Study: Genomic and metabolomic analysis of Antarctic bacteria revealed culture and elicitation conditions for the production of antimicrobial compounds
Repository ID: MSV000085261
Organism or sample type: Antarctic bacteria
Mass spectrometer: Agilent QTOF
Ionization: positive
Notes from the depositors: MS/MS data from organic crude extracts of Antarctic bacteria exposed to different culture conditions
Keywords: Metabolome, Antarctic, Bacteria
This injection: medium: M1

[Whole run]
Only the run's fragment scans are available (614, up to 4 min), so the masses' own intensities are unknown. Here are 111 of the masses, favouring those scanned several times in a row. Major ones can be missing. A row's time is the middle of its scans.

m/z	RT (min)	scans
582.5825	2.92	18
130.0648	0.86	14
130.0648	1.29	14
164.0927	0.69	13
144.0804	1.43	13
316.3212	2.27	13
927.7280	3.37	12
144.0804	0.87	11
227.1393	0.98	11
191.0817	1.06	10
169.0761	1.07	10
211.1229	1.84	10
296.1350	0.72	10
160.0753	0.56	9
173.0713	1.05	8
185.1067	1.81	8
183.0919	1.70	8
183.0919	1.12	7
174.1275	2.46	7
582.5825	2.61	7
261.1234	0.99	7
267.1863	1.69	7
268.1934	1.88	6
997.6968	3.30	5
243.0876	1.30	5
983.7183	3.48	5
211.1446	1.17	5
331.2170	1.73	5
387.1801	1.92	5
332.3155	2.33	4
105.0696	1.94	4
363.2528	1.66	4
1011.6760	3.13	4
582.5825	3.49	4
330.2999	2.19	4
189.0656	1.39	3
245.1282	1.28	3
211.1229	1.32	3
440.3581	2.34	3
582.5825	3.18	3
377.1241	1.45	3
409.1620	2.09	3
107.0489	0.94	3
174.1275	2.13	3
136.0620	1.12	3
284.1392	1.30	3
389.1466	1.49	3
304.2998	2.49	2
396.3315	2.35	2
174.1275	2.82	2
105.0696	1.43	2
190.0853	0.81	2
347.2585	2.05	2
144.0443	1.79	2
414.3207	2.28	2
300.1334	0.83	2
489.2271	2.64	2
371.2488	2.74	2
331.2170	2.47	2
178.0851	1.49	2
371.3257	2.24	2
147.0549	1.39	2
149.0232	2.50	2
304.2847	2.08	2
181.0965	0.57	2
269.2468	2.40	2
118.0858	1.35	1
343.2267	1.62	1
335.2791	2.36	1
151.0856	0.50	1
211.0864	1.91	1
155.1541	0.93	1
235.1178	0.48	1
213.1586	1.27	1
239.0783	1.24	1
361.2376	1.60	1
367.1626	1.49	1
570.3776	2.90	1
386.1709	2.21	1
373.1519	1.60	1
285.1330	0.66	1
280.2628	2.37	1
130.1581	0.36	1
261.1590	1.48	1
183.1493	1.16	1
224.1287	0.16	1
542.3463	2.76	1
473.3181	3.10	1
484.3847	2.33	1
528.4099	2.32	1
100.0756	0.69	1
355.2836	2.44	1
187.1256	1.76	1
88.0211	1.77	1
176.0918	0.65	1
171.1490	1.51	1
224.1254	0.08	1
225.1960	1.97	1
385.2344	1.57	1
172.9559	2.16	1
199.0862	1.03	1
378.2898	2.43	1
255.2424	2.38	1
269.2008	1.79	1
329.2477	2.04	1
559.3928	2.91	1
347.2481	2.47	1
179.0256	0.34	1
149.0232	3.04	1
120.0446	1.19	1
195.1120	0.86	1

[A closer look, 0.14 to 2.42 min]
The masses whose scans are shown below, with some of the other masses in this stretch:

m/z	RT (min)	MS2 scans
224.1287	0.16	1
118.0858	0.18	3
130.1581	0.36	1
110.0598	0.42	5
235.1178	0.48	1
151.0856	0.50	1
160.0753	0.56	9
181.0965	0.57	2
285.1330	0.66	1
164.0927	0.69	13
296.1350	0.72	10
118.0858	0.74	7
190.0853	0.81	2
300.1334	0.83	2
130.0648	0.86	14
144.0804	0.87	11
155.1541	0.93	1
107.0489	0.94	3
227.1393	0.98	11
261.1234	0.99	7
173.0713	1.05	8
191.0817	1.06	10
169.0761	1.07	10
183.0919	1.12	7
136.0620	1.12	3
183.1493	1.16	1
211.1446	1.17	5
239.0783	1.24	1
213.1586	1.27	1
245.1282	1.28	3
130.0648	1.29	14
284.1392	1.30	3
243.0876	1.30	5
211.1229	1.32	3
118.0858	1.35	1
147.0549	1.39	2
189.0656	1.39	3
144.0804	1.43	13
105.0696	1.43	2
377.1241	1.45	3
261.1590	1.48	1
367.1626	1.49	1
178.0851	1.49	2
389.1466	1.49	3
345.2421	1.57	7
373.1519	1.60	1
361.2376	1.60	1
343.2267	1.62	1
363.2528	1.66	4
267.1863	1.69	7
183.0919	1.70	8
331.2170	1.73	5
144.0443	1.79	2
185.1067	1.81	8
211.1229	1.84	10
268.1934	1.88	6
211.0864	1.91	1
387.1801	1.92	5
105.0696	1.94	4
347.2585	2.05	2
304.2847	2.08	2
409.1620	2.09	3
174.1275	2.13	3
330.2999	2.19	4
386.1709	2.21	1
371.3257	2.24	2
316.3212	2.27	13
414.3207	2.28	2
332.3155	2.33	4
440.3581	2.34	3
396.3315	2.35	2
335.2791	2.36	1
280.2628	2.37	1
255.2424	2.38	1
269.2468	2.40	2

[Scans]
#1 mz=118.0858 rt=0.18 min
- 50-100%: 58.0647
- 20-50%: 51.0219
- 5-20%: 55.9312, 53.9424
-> Best ion formula, uncertain: C5H12NO2+. (p = 0.86).
Peaks:
58.0647 = C3H8N+
51.0219 = C4H3+

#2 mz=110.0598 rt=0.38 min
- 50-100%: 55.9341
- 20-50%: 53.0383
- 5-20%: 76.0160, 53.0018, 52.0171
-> Composition C6H8NO+; not identified further. Much of the strong signal is not assigned to this ion.

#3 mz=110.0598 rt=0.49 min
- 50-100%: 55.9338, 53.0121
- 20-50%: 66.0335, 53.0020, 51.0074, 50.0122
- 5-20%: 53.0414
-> Ion C6H8NO+, likely [M+H]+ of C6H7NO; structure open. Much of the strong signal is not assigned to this ion.

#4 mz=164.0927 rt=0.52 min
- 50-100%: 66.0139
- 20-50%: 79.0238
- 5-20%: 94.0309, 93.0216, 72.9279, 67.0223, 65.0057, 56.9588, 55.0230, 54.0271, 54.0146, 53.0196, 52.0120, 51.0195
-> Best ion formula, uncertain: C7H10N5+. This scan alone may not settle the call. Much of the strong signal is not assigned to this ion.

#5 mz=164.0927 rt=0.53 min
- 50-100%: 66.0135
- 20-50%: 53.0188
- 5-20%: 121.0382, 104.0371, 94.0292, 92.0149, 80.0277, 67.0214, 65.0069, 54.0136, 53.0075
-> Composition C7H10N5+; not identified further. This scan alone may not settle the call. Much of the strong signal is not assigned to this ion.

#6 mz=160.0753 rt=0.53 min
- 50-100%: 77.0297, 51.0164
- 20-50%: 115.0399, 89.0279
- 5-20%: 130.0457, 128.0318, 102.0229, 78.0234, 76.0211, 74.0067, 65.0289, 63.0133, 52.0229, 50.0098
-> Best ion formula, uncertain: C10H10NO+. Much of the strong signal is not assigned to this ion.

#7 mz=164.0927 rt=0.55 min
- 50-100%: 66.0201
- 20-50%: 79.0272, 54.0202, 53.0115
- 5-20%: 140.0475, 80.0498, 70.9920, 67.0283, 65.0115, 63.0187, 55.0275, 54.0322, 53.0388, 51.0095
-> [M+H]+ of C7H9N5, probably 6-dimethylaminopurine, CN(C)c1ncnc2nc[nH]c12. (p = 0.84).
Possible structures for C7H9N5 [M+H]+ (probability):
6-dimethylaminopurine, CN(C)c1ncnc2nc[nH]c12: 84%
something else: 16%
Peaks:
80.0498 = C5H6N+
79.0272 = C4H3N2+
67.0283 = C3H3N2+
55.0275 = C2H3N2+
54.0322 = C3H4N+
53.0388 = C4H5+

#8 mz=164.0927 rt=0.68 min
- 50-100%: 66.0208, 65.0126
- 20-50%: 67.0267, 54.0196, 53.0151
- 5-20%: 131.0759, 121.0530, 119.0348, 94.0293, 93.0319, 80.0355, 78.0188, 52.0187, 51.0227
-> [M+H]+ of C7H9N5, probably 6-dimethylaminopurine, CN(C)c1ncnc2nc[nH]c12. (p = 0.84).
Possible structures for C7H9N5 [M+H]+ (probability):
6-dimethylaminopurine, CN(C)c1ncnc2nc[nH]c12: 84%
something else: 16%
Peaks:
119.0348 = C5H3N4+
65.0126 = C3HN2+
52.0187 = C3H2N+
51.0227 = C4H3+

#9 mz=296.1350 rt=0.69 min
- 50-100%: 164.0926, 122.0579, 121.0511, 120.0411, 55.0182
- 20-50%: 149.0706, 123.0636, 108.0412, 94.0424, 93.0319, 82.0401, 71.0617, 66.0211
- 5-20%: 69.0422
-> [M+H]+ of C12H17N5O4, probably N6,N6-Dimethyladenosine, CN(C)c1ncnc2c1ncn2C1OC(CO)C(O)C1O. (p = 0.75).
Possible structures for C12H17N5O4 [M+H]+ (probability):
N6,N6-Dimethyladenosine, CN(C)c1ncnc2c1ncn2C1OC(CO)C(O)C1O: 75%
something else: 25%
Peaks:
164.0926 = C7H10N5+ (piece *n1cnc2c(N(C)C)ncnc21)
149.0706 = C8H9N2O+
121.0511 = C5H5N4+
82.0401 = C3H4N3+
71.0617 = C3H7N2+
55.0182 = C3H3O+

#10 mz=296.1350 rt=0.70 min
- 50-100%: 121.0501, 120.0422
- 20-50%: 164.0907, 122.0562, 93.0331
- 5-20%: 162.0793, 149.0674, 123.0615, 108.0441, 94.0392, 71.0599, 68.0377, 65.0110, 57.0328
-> [M+H]+ of C12H17N5O4, probably N6,N6-Dimethyladenosine, CN(C)c1ncnc2c1ncn2C1OC(CO)C(O)C1O. (p = 0.75).
Possible structures for C12H17N5O4 [M+H]+ (probability):
N6,N6-Dimethyladenosine, CN(C)c1ncnc2c1ncn2C1OC(CO)C(O)C1O: 75%
something else: 25%
Peaks:
164.0907 = C6H14NO4+
108.0441 = C6H6NO+
93.0331 = C6H5O+
71.0599 = C3H7N2+
57.0328 = C3H5O+

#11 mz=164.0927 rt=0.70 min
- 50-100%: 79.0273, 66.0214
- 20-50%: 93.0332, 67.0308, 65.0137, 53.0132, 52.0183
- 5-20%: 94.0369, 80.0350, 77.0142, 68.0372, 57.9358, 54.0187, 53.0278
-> [M+H]+ of C7H9N5, probably 6-dimethylaminopurine, CN(C)c1ncnc2nc[nH]c12. (p = 0.87).
Possible structures for C7H9N5 [M+H]+ (probability):
6-dimethylaminopurine, CN(C)c1ncnc2nc[nH]c12: 87%
something else: 13%
Peaks:
79.0273 = C4H3N2+
77.0142 = C4HN2+
65.0137 = C3HN2+
53.0132 = C2HN2+
52.0183 = C3H2N+

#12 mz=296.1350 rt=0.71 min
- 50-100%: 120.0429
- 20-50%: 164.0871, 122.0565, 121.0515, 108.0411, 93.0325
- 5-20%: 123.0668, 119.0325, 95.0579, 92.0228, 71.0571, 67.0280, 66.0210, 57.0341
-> [M+H]+ of C12H17N5O4, probably N6,N6-Dimethyladenosine, CN(C)c1ncnc2c1ncn2C1OC(CO)C(O)C1O. (p = 0.76).
Possible structures for C12H17N5O4 [M+H]+ (probability):
N6,N6-Dimethyladenosine, CN(C)c1ncnc2c1ncn2C1OC(CO)C(O)C1O: 76%
something else: 24%
Peaks:
123.0668 = C5H7N4+
121.0515 = C5H5N4+
119.0325 = C4H7O4+
93.0325 = C6H5O+
92.0228 = C4H2N3+
67.0280 = C3H3N2+
57.0341 = C3H5O+

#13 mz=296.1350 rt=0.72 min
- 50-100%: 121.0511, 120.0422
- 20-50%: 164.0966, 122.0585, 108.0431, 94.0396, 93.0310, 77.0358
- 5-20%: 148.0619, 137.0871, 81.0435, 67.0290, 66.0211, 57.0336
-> [M+H]+ of C12H17N5O4, probably N6,N6-Dimethyladenosine, CN(C)c1ncnc2c1ncn2C1OC(CO)C(O)C1O. (p = 0.75).
Possible structures for C12H17N5O4 [M+H]+ (probability):
N6,N6-Dimethyladenosine, CN(C)c1ncnc2c1ncn2C1OC(CO)C(O)C1O: 75%
something else: 25%
Peaks:
148.0619 = C6H6N5+
121.0511 = C5H5N4+
108.0431 = C6H6NO+
94.0396 = C4H4N3+
81.0435 = C4H5N2+
67.0290 = C3H3N2+
57.0336 = C3H5O+

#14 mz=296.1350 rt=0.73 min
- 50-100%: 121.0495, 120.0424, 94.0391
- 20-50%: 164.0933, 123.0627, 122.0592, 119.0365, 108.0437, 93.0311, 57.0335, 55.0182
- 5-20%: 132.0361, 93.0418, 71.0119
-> [M+H]+ of C12H17N5O4, probably N6,N6-Dimethyladenosine, CN(C)c1ncnc2c1ncn2C1OC(CO)C(O)C1O. (p = 0.74).
Possible structures for C12H17N5O4 [M+H]+ (probability):
N6,N6-Dimethyladenosine, CN(C)c1ncnc2c1ncn2C1OC(CO)C(O)C1O: 74%
something else: 26%
Peaks:
164.0933 = C7H10N5+ (piece *n1cnc2c(N(C)C)ncnc21)
122.0592 = C7H8NO+
108.0437 = C6H6NO+
94.0391 = C4H4N3+
71.0119 = C3H3O2+
57.0335 = C3H5O+
55.0182 = C3H3O+

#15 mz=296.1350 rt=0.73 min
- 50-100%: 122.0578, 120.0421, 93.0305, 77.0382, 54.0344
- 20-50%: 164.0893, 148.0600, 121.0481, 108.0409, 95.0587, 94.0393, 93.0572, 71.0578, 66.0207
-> [M+H]+ of C12H17N5O4, probably N6,N6-Dimethyladenosine, CN(C)c1ncnc2c1ncn2C1OC(CO)C(O)C1O. (p = 0.78).
Possible structures for C12H17N5O4 [M+H]+ (probability):
N6,N6-Dimethyladenosine, CN(C)c1ncnc2c1ncn2C1OC(CO)C(O)C1O: 78%
something else: 22%
Peaks:
95.0587 = C5H7N2+
94.0393 = C4H4N3+
77.0382 = C6H5+
54.0344 = C3H4N+

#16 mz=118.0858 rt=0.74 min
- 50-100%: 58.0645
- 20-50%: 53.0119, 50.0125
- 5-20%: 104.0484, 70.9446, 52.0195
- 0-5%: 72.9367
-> Composition C5H12NO2+; not identified further. (p = 0.98). Likely class: Carboxylic acids and derivatives. This scan alone may not settle the call.
Peaks:
58.0645 = C3H8N+
52.0195 = C3H2N+

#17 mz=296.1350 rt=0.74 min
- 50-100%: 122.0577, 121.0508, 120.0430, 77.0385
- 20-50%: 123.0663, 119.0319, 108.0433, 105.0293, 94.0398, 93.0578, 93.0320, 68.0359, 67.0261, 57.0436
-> [M+H]+ of C12H17N5O4, probably N6,N6-Dimethyladenosine, CN(C)c1ncnc2c1ncn2C1OC(CO)C(O)C1O. (p = 0.77).
Possible structures for C12H17N5O4 [M+H]+ (probability):
N6,N6-Dimethyladenosine, CN(C)c1ncnc2c1ncn2C1OC(CO)C(O)C1O: 77%
something else: 23%
Peaks:
120.0430 = C7H6NO+
108.0433 = C6H6NO+
105.0293 = C2H5N2O3+
94.0398 = C4H4N3+
77.0385 = C6H5+
57.0436 = C2H5N2+

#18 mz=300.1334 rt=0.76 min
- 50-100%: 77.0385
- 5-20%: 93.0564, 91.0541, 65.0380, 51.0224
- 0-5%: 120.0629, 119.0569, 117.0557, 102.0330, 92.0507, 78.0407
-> Ion C16H18N3O3+, likely [M+H]+ of C16H17N3O3; structure open. (p = 0.78).
Peaks:
117.0557 = C5H9O3+
91.0541 = C7H7+
77.0385 = C6H5+
65.0380 = C5H5+
51.0224 = C4H3+

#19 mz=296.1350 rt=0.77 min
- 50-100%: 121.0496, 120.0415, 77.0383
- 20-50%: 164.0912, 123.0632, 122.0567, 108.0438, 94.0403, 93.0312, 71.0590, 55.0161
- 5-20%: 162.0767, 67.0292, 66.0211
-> [M+H]+ of C12H17N5O4, probably N6,N6-Dimethyladenosine, CN(C)c1ncnc2c1ncn2C1OC(CO)C(O)C1O. (p = 0.73).
Possible structures for C12H17N5O4 [M+H]+ (probability):
N6,N6-Dimethyladenosine, CN(C)c1ncnc2c1ncn2C1OC(CO)C(O)C1O: 73%
something else: 27%
Peaks:
108.0438 = C6H6NO+
94.0403 = C4H4N3+
77.0383 = C6H5+
71.0590 = C3H7N2+
67.0292 = C3H3N2+

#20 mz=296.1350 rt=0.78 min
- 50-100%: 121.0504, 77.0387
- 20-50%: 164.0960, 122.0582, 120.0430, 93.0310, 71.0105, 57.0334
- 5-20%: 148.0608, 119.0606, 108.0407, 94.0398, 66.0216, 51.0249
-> [M+H]+ of C12H17N5O4, probably N6,N6-Dimethyladenosine, CN(C)c1ncnc2c1ncn2C1OC(CO)C(O)C1O. (p = 0.79).
Possible structures for C12H17N5O4 [M+H]+ (probability):
N6,N6-Dimethyladenosine, CN(C)c1ncnc2c1ncn2C1OC(CO)C(O)C1O: 79%
something else: 21%
Peaks:
120.0430 = C7H6NO+
119.0606 = C7H7N2+
94.0398 = C4H4N3+
77.0387 = C6H5+
57.0334 = C3H5O+

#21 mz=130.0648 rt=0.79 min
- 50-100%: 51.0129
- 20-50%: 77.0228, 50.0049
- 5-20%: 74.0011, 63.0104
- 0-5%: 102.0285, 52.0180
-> Best ion formula, uncertain: C9H8N+. Much of the strong signal is not assigned to this ion.

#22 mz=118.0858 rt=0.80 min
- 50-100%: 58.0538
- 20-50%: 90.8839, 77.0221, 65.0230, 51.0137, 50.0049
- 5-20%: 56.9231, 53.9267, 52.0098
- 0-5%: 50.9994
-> Best ion formula, uncertain: C5H12NO2+. Much of the strong signal is not assigned to this ion.

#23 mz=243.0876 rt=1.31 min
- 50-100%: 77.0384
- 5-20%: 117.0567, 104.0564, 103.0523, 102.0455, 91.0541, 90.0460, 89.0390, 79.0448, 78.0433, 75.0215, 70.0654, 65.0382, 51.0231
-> [M+H]+ of C12H10N4O2. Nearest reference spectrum lumichrome, Cc1cc2nc3[nH]c(=O)[nH]c(=O)c3nc2cc1C; the fit is partial, so an isomer is as likely. (Organoheterocyclic compounds / Pteridines and derivatives).
Peaks:
103.0523 = C8H7+
91.0541 = C7H7+
89.0390 = C7H5+
77.0384 = C6H5+
65.0382 = C5H5+
51.0231 = C4H3+

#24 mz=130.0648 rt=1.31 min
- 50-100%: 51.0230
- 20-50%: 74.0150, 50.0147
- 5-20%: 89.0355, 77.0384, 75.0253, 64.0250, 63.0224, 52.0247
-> Putatively Quinoline (C9H7N, [M+H]+): c1ccc2ncccc2c1. Compound class: Organoheterocyclic compounds / Quinolines and derivatives.
Peaks:
77.0384 = C6H5+ phenyl
63.0224 = C5H3+
51.0230 = C4H3+

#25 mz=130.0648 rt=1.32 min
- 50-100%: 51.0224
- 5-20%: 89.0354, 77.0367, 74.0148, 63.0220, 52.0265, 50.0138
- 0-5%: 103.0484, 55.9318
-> Level 3: C9H7N | [M+H]+ | Quinoline or isomer | c1ccc2ncccc2c1. Class: Organoheterocyclic compounds > Quinolines and derivatives.
Peaks:
77.0367 = C6H5+
63.0220 = C5H3+
51.0224 = C4H3+

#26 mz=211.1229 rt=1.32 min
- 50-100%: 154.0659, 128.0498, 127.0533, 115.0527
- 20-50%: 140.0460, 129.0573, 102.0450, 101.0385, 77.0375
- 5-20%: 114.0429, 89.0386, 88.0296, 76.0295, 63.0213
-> Ion C14H15N2+, likely [M+H]+ of C14H14N2; structure open. (p = 0.95).
Possible structures for C14H14N2 [M+H]+ (probability):
1-propyl-9H-pyrido[3,4-b]indole, CCCc1nccc2c1[nH]c1ccccc12: 41%
something else: 59%
Peaks:
154.0659 = C11H8N+
128.0498 = C9H6N+
127.0533 = C10H7+
115.0527 = C9H7+
101.0385 = C8H5+
89.0386 = C7H5+
77.0375 = C6H5+
63.0213 = C5H3+

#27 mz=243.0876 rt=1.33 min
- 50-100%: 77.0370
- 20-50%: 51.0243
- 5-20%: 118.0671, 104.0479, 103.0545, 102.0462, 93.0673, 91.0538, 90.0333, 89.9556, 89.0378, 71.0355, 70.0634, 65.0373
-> Tentative: lumichrome (C12H10N4O2, [M+H]+), Cc1cc2nc3[nH]c(=O)[nH]c(=O)c3nc2cc1C, or a close isomer. Class: Organoheterocyclic compounds > Pteridines and derivatives.
Peaks:
104.0479 = C7H6N+
103.0545 = C8H7+
91.0538 = C7H7+
90.0333 = C6H4N+
89.0378 = C7H5+
77.0370 = C6H5+
65.0373 = C5H5+
51.0243 = C4H3+

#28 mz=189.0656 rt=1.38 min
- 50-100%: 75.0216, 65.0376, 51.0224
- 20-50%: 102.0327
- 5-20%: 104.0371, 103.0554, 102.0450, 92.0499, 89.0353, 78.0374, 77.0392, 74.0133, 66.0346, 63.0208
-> Ion C10H9N2O2+, likely [M+H]+ of C10H8N2O2; structure open. (p = 0.96).
Possible structures for C10H8N2O2 [M+H]+ (probability):
6-hydroxy-2-phenylpyridazin-3-one, O=c1ccc(O)nn1-c1ccccc1: 18%
2-Acetyl-4(3H)-quinazolinone, CC(=O)c1nc2ccccc2c(=O)[nH]1: 6%
something else: 76%
Peaks:
103.0554 = C8H7+
102.0327 = C7H4N+
92.0499 = C6H6N+
89.0353 = C2H5N2O2+
77.0392 = C6H5+
66.0346 = C4H4N+
65.0376 = C5H5+
51.0224 = C4H3+

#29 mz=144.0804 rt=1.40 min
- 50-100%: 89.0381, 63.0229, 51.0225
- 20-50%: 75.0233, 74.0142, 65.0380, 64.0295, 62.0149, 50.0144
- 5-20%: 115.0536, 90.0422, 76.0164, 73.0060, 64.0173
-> [M+H]+ of C10H9N. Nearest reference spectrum 2-Methylquinoline, Cc1ccc2ccccc2n1; the fit is partial, so an isomer is as likely. Belongs to Organoheterocyclic compounds / Quinolines and derivatives.
Peaks:
115.0536 = C9H7+
89.0381 = C7H5+
65.0380 = C5H5+
63.0229 = C5H3+
51.0225 = C4H3+

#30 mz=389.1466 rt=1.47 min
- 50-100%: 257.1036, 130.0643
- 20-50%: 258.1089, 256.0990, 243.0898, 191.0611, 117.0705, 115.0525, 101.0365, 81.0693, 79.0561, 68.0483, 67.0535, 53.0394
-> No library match. No confident formula. Precursor loses C5H8O4 to 257.1036, C6H10O4 to 243.0898. Small ions: 53.0394 C4H5+.

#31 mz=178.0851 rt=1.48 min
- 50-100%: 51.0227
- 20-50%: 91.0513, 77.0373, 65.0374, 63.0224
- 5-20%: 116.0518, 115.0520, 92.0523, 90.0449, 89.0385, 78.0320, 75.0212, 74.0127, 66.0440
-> Ion C10H12NO2+, likely [M+H]+ of C10H11NO2; structure open. (p = 0.90).
Peaks:
89.0385 = C7H5+
78.0320 = C5H4N+
77.0373 = C6H5+
65.0374 = C5H5+
63.0224 = C5H3+
51.0227 = C4H3+

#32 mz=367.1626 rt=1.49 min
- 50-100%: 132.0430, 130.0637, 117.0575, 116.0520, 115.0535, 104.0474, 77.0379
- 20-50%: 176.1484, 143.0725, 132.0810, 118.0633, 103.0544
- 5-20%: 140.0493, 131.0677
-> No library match. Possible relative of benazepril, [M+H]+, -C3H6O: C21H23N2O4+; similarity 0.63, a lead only. No confident formula. Small ions: 132.0810 C9H10N+, 103.0544 C8H7+.

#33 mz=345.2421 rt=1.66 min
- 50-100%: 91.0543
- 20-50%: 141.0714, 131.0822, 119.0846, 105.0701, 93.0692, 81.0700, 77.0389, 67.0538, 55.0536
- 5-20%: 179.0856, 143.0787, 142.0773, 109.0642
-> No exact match. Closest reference: Corticosterone, CC12CCC(=O)C=C1CCC1C2C(O)CC2(C)C(C(=O)CO)CCC12 ([M+H]+ 347.2217), shifted by -1.9793 (+CH2 -O). That gives C22H32O3 ([M+H]+). Treat the relationship as a lead only.
Peaks:
179.0856 = C14H11+
119.0846 = C9H11+
109.0642 = C7H9O+
105.0701 = C8H9+
93.0692 = C7H9+
91.0543 = C7H7+
81.0700 = C6H9+
77.0389 = C6H5+
67.0538 = C5H7+
55.0536 = C4H7+

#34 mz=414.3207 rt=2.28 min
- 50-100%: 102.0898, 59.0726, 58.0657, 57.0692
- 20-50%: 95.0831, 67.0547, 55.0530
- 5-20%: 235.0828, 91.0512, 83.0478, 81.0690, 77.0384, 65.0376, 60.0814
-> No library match. Candidate ion formulas, none certain: C23H44NO5+, score 0.72. Top candidate: [M+H]+ of C23H43NO5. Assuming C23H44NO5+: fragments: 102.0898 C5H12NO+, 83.0478 C5H7O+, 81.0690 C6H9+, 77.0384 C6H5+, 67.0547 C5H7+, 65.0376 C5H5+, 60.0814 C3H10N+, 58.0657 C3H8N+, 57.0692 C4H9+, 55.0530 C4H7+.

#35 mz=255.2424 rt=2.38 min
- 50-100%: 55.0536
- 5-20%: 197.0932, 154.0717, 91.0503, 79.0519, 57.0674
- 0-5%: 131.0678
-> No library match. Candidate ion formulas, none certain: C15H31N2O+, score 0.19. Small ions: 55.0536 C4H7+.

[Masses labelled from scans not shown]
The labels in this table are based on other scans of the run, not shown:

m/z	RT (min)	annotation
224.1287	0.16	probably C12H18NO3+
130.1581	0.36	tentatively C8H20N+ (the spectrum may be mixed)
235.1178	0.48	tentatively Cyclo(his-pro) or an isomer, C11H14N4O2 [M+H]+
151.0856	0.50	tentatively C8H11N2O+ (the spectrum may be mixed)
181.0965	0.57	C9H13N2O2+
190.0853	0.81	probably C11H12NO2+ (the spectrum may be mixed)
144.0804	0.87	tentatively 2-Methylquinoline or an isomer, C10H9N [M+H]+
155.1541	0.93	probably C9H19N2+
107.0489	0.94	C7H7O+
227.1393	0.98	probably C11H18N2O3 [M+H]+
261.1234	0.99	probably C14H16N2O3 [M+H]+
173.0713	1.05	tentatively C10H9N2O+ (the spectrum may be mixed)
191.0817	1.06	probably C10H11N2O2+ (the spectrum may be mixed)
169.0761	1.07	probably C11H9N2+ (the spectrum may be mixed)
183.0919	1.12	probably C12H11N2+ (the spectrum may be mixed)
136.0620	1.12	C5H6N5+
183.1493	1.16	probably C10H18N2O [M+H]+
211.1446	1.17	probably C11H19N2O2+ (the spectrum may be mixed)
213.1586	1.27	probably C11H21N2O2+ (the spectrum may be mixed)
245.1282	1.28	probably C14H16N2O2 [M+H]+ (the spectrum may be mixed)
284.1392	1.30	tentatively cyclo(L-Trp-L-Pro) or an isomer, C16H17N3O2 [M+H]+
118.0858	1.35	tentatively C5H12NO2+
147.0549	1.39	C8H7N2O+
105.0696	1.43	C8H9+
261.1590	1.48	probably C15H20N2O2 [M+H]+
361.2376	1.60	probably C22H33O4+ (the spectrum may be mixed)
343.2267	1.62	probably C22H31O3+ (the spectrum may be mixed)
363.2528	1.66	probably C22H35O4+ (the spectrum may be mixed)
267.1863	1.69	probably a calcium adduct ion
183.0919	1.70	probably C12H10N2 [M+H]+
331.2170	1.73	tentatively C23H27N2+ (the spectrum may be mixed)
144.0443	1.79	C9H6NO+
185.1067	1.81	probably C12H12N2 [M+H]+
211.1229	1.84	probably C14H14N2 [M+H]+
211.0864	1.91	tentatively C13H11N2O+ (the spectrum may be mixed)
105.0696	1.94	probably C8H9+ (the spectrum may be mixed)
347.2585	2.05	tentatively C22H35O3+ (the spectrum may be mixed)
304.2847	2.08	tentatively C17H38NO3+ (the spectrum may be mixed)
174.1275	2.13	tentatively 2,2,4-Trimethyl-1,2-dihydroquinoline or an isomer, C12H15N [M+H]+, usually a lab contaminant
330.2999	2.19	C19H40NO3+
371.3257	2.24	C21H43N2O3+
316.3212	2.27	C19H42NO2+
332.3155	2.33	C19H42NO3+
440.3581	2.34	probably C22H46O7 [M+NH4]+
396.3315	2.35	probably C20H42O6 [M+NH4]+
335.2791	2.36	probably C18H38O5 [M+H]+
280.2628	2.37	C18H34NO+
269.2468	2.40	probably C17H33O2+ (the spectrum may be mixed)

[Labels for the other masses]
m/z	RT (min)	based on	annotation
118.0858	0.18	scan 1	tentatively C5H12NO2+
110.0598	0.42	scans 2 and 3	probably C6H7NO [M+H]+ (the spectrum may be mixed)
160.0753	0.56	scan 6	tentatively C10H10NO+ (the spectrum may be mixed)
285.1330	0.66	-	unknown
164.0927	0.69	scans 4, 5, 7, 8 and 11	likely 6-dimethylaminopurine, C7H9N5 [M+H]+
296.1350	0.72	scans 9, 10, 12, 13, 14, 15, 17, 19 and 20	likely N6,N6-Dimethyladenosine, C12H17N5O4 [M+H]+
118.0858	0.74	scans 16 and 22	probably C5H12NO2+
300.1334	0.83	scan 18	probably C16H17N3O3 [M+H]+
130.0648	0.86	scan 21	tentatively C9H8N+ (the spectrum may be mixed)
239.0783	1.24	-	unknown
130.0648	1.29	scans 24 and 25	putatively Quinoline, C9H7N [M+H]+
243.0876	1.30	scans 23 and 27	tentatively lumichrome or an isomer, C12H10N4O2 [M+H]+
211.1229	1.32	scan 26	probably C14H14N2 [M+H]+
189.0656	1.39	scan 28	probably C10H8N2O2 [M+H]+
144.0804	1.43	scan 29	tentatively 2-Methylquinoline or an isomer, C10H9N [M+H]+
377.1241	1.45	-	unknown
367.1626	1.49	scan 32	unknown
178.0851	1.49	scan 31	probably C10H11NO2 [M+H]+
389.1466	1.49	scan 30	unknown
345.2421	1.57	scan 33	probably C22H32O3 [M+H]+
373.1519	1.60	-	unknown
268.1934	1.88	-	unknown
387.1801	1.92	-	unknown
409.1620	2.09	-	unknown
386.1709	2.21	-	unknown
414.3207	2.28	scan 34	unknown
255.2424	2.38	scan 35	unknown